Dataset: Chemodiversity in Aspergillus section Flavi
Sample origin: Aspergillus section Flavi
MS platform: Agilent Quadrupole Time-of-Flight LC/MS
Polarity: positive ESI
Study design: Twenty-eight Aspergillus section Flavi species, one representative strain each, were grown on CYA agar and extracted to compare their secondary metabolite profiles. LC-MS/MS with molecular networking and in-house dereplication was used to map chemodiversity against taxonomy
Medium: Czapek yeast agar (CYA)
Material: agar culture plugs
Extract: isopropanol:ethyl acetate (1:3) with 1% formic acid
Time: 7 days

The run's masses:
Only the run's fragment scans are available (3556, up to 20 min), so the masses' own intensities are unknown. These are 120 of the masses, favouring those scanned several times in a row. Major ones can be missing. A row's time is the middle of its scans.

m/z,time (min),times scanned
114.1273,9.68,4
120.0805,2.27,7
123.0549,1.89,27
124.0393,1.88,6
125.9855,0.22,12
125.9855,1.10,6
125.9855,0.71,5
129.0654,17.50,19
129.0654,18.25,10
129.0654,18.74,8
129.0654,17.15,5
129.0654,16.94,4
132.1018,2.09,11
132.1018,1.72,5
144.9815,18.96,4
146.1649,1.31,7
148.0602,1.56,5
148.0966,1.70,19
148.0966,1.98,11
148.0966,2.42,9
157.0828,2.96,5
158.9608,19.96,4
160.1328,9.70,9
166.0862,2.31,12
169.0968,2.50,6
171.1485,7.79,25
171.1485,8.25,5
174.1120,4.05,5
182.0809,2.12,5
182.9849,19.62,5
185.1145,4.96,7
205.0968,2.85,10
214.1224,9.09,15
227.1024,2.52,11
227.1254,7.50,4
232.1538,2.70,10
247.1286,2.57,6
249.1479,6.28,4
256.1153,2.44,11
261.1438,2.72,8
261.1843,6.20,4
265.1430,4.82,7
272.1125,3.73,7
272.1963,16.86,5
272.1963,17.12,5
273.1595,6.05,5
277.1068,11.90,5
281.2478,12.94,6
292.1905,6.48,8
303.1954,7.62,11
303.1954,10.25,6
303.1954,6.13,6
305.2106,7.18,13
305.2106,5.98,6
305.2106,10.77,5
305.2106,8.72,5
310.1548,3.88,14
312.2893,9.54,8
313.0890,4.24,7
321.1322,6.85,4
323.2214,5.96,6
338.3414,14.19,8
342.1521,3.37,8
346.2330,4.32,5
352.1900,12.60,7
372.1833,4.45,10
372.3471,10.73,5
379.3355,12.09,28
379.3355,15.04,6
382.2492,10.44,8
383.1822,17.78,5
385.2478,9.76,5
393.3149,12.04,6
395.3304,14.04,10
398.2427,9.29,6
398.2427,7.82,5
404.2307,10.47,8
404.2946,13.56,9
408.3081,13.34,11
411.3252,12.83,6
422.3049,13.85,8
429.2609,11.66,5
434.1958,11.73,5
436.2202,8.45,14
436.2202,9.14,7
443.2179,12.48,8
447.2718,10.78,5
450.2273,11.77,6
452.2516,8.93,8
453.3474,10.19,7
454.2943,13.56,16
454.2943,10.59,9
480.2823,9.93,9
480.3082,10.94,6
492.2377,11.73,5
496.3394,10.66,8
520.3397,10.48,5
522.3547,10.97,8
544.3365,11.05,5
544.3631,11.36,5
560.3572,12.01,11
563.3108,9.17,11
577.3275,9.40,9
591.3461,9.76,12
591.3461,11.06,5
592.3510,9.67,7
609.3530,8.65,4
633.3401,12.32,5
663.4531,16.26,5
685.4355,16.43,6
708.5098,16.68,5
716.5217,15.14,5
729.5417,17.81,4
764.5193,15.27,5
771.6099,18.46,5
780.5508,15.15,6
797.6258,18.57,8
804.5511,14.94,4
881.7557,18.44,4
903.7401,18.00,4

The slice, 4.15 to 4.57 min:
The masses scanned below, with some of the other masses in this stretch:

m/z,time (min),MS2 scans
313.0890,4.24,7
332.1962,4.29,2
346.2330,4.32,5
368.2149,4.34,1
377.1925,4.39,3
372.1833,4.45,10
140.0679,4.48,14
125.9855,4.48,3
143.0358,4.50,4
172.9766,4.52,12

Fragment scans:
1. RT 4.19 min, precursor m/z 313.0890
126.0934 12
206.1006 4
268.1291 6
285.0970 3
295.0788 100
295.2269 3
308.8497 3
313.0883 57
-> Likely formula C12H18O8 ([M+Na]+, ion C12H18NaO8+). This scan alone may not settle the call. Estimated probability 0.91.
Assigned peaks:
- 295.0788 = C12H16NaO7+ loss of H2O
- 313.0883 = precursor

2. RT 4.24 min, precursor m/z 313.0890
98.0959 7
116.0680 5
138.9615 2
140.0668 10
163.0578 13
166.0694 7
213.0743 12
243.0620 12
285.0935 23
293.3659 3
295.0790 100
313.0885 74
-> Likely formula C12H18O8 ([M+Na]+, ion C12H18NaO8+). Estimated probability 0.94.
Assigned peaks:
- 213.0743 = C10H13O5+
- 285.0935 = C11H18NaO7+ loss of CO
- 295.0790 = C12H16NaO7+ loss of H2O
- 313.0885 = precursor

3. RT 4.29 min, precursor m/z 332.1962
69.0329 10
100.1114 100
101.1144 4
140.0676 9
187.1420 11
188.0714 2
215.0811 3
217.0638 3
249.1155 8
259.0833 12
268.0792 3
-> Fragments with one fitting formula: 100.1114 C6H14N+. Ranked ion formulas (unconfirmed): C18H26N3O3+ 0.35. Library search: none.

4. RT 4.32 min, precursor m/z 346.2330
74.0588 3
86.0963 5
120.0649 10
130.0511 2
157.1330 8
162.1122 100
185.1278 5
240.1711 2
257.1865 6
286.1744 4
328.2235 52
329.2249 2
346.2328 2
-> Likely formula C16H31N3O5 ([M+H]+, ion C16H32N3O5+). Estimated probability 0.98. Class: Carboxylic acids and derivatives.
Assigned peaks:
- 86.0963 = C5H12N+
- 120.0649 = C4H10NO3+
- 157.1330 = C8H17N2O+
- 162.1122 = C7H16NO3+
- 185.1278 = C9H17N2O2+
- 328.2235 = C16H30N3O4+ loss of H2O
- 346.2328 = precursor

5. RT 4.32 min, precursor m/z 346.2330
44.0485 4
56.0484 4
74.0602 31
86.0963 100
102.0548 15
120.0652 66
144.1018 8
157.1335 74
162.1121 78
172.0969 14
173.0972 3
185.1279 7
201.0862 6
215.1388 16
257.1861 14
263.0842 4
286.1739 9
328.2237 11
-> Likely formula C16H31N3O5 ([M+H]+, ion C16H32N3O5+). Estimated probability 0.97. Class: Carboxylic acids and derivatives.
Assigned peaks:
- 44.0485 = C2H6N+
- 56.0484 = C3H6N+
- 74.0602 = C3H8NO+
- 86.0963 = C5H12N+
- 102.0548 = C4H8NO2+
- 120.0652 = C4H10NO3+
- 144.1018 = C7H14NO2+
- 157.1335 = C8H17N2O+
- 162.1121 = C7H16NO3+
- 172.0969 = C8H14NO3+
- 185.1279 = C9H17N2O2+
- 201.0862 = C8H13N2O4+
- 215.1388 = C10H19N2O3+
- 257.1861 = C13H25N2O3+ loss of C3H7NO2

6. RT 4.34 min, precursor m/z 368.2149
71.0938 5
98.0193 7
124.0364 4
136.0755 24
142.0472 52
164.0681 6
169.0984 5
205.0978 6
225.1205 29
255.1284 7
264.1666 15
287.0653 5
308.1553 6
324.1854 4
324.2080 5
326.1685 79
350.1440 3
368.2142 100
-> Elutes with scan 4, and together they fit one molecule, C16H31N3O5, as [M+H]+ there and [M+Na]+ here. The ion is then C16H31N3NaO5+.
Assigned peaks:
- 124.0364 = C4H7NNaO2+
- 136.0755 = C8H10NO+
- 142.0472 = C4H9NNaO3+
- 164.0681 = C7H11NNaO2+
- 225.1205 = C9H18N2NaO3+
- 264.1666 = C12H23N3NaO2+
- 326.1685 = C13H25N3NaO5+ loss of C3H6
- 368.2142 = precursor

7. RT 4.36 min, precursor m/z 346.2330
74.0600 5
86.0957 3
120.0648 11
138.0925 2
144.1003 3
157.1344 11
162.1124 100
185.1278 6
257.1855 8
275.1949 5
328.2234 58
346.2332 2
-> Likely formula C16H31N3O5 ([M+H]+, ion C16H32N3O5+). Estimated probability 0.99. Class: Carboxylic acids and derivatives.
Assigned peaks:
- 74.0600 = C3H8NO+
- 120.0648 = C4H10NO3+
- 162.1124 = C7H16NO3+
- 185.1278 = C9H17N2O2+
- 257.1855 = C13H25N2O3+ loss of C3H7NO2
- 275.1949 = C13H27N2O4+ loss of C3H5NO
- 328.2234 = C16H30N3O4+ loss of H2O
- 346.2332 = precursor

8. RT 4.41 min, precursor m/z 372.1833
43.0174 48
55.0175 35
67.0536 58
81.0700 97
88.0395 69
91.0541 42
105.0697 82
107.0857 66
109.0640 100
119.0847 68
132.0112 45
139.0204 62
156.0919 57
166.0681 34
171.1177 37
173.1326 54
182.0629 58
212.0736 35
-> Ion formula probably C18H30NO5S+. Estimated probability 0.55.
Assigned peaks:
- 43.0174 = C2H3O+
- 55.0175 = C3H3O+
- 67.0536 = C5H7+
- 81.0700 = C6H9+
- 88.0395 = C3H6NO2+
- 91.0541 = C7H7+
- 105.0697 = C8H9+
- 107.0857 = C8H11+
- 109.0640 = C7H9O+
- 119.0847 = C9H11+
- 132.0112 = C4H6NO2S+
- 139.0204 = C7H7OS+
- 166.0681 = C9H12NS+
- 173.1326 = C13H17+
- 182.0629 = C9H12NOS+
- 212.0736 = C10H14NO2S+

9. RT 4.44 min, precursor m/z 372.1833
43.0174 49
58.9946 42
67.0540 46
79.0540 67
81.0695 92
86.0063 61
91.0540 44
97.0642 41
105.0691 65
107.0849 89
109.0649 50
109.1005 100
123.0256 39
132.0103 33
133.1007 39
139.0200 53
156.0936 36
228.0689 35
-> Ion formula probably C18H30NO5S+. Estimated probability 0.75.
Assigned peaks:
- 43.0174 = C2H3O+
- 58.9946 = C2H3S+
- 67.0540 = C5H7+
- 79.0540 = C6H7+
- 81.0695 = C6H9+
- 86.0063 = C3H4NS+
- 91.0540 = C7H7+
- 97.0642 = C6H9O+
- 105.0691 = C8H9+
- 107.0849 = C8H11+
- 109.0649 = C7H9O+
- 109.1005 = C8H13+
- 123.0256 = C7H7S+
- 132.0103 = C4H6NO2S+
- 133.1007 = C10H13+
- 139.0200 = C7H7OS+
- 156.0936 = C12H12+•
- 228.0689 = C10H14NO3S+

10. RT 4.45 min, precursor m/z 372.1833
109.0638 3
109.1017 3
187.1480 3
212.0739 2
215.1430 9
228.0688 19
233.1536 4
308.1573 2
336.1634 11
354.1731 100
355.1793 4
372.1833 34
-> Ion formula probably C18H30NO5S+. This scan alone may not settle the call. Estimated probability 0.74.
Assigned peaks:
- 215.1430 = C15H19O+
- 228.0688 = C10H14NO3S+
- 233.1536 = C15H21O2+
- 354.1731 = C18H28NO4S+ loss of H2O
- 372.1833 = precursor

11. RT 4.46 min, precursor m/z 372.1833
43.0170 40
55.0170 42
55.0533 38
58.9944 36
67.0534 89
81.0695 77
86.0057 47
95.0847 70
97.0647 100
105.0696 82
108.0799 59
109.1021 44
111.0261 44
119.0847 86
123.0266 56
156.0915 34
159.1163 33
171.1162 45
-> Ion formula probably C18H30NO5S+. This scan alone may not settle the call. Estimated probability 0.74.
Assigned peaks:
- 43.0170 = C2H3O+
- 55.0170 = C3H3O+
- 55.0533 = C4H7+
- 58.9944 = C2H3S+
- 67.0534 = C5H7+
- 81.0695 = C6H9+
- 86.0057 = C3H4NS+
- 95.0847 = C7H11+
- 97.0647 = C6H9O+
- 105.0696 = C8H9+
- 108.0799 = C7H10N+
- 111.0261 = C6H7S+
- 119.0847 = C9H11+
- 123.0266 = C7H7S+
- 159.1163 = C12H15+
- 171.1162 = C13H15+

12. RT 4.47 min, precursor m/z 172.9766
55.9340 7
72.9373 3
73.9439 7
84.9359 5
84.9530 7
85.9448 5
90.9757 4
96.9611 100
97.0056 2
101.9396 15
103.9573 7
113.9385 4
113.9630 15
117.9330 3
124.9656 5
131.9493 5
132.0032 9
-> Reads as inorganic or metal-containing ion. Estimated probability 0.80.

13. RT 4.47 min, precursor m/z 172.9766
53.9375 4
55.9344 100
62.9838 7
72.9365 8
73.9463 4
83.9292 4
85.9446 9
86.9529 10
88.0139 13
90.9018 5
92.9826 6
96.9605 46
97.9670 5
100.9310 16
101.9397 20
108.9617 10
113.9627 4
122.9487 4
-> Reads as inorganic or metal-containing ion. Estimated probability 0.80.

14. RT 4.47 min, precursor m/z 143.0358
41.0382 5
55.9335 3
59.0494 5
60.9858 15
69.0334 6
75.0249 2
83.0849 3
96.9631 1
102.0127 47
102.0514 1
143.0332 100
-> Fragments with one fitting formula: 41.0382 C3H5+. No confident formula. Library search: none.

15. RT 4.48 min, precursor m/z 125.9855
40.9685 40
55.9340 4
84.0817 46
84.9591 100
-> Reads as inorganic or metal-containing ion. Estimated probability 0.65.

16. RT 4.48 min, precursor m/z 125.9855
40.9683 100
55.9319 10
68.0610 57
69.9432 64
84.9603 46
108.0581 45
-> Reads as inorganic or metal-containing ion. Estimated probability 0.65.

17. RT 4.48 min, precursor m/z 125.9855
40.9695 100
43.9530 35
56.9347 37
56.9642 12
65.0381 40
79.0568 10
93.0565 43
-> Reads as inorganic or metal-containing ion. Estimated probability 0.80.

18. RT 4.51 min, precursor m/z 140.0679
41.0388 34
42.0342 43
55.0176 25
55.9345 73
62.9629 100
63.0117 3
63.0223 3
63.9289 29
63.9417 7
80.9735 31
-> Ion formula probably C5H11NNaO2+. This scan alone may not settle the call. Much of the strong signal is not assigned to this ion.

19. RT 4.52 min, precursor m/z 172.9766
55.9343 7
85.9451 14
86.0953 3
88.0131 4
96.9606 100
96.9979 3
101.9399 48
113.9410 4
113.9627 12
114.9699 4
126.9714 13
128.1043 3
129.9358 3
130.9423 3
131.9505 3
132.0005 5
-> Reads as inorganic or metal-containing ion. Estimated probability 0.80.

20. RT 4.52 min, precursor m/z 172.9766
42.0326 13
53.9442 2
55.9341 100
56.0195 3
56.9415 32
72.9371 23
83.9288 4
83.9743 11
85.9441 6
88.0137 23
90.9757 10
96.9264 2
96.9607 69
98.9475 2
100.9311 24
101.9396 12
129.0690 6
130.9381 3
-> Reads as inorganic or metal-containing ion. Estimated probability 0.80.

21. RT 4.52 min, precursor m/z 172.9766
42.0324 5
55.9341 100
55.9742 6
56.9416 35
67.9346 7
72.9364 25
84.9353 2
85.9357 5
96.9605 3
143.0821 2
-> Reads as inorganic or metal-containing ion. Estimated probability 0.80.

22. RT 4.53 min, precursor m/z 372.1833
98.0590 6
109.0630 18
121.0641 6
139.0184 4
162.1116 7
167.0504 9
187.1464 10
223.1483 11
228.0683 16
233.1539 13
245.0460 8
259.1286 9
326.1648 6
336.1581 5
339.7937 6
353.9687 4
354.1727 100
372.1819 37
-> Ion formula probably C18H30NO5S+. This scan alone may not settle the call. Estimated probability 0.74.
Assigned peaks:
- 98.0590 = C5H8NO+
- 121.0641 = C8H9O+
- 162.1116 = C7H16NO3+
- 223.1483 = C17H19+
- 228.0683 = C10H14NO3S+
- 233.1539 = C15H21O2+
- 354.1727 = C18H28NO4S+ loss of H2O
- 372.1819 = precursor

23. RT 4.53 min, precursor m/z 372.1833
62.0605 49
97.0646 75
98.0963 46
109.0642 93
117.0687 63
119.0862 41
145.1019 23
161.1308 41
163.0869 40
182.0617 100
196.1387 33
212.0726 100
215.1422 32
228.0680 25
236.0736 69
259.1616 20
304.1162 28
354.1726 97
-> The ion is C18H30NO5S+. This scan alone may not settle the call. Estimated probability 0.96.
Assigned peaks:
- 62.0605 = C2H8NO+
- 97.0646 = C6H9O+
- 98.0963 = C6H12N+
- 109.0642 = C7H9O+
- 117.0687 = C9H9+
- 119.0862 = C9H11+
- 212.0726 = C10H14NO2S+
- 215.1422 = C15H19O+
- 228.0680 = C10H14NO3S+
- 354.1726 = C18H28NO4S+ loss of H2O

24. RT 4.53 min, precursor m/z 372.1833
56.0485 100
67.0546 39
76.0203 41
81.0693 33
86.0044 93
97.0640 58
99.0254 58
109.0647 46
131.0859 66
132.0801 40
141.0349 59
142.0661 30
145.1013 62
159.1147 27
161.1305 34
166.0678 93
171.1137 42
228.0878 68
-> Ion formula probably C18H30NO5S+. This scan alone may not settle the call. Estimated probability 0.74.
Assigned peaks:
- 56.0485 = C3H6N+
- 67.0546 = C5H7+
- 81.0693 = C6H9+
- 97.0640 = C6H9O+
- 99.0254 = C5H7S+
- 109.0647 = C7H9O+
- 131.0859 = C10H11+
- 132.0801 = C9H10N+
- 145.1013 = C11H13+
- 166.0678 = C9H12NS+

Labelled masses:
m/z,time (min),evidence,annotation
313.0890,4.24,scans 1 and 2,probably C12H18O8 [M+Na]+
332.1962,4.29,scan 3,unlabelled
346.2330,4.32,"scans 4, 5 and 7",probably C16H31N3O5 [M+H]+
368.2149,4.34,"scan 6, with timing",probably [M+Na]+ of the molecule that gives 346.2330 (C16H31N3O5)
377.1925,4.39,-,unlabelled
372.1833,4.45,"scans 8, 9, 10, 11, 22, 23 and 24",tentatively C18H30NO5S+
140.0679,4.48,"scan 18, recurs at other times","tentatively C5H11NNaO2+ (the spectrum may be mixed) (perhaps background, or a peak's tail)"
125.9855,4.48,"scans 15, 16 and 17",probably an inorganic or metal-containing ion
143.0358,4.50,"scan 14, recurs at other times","unlabelled (perhaps background, or a peak's tail)"
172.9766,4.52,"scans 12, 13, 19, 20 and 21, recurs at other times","probably an inorganic or metal-containing ion (perhaps background, or a peak's tail)"

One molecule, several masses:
- At 4.32 min, 2 masses probably come from one molecule, C16H31N3O5: 346.2330 [M+H]+ and 368.2149 [M+Na]+.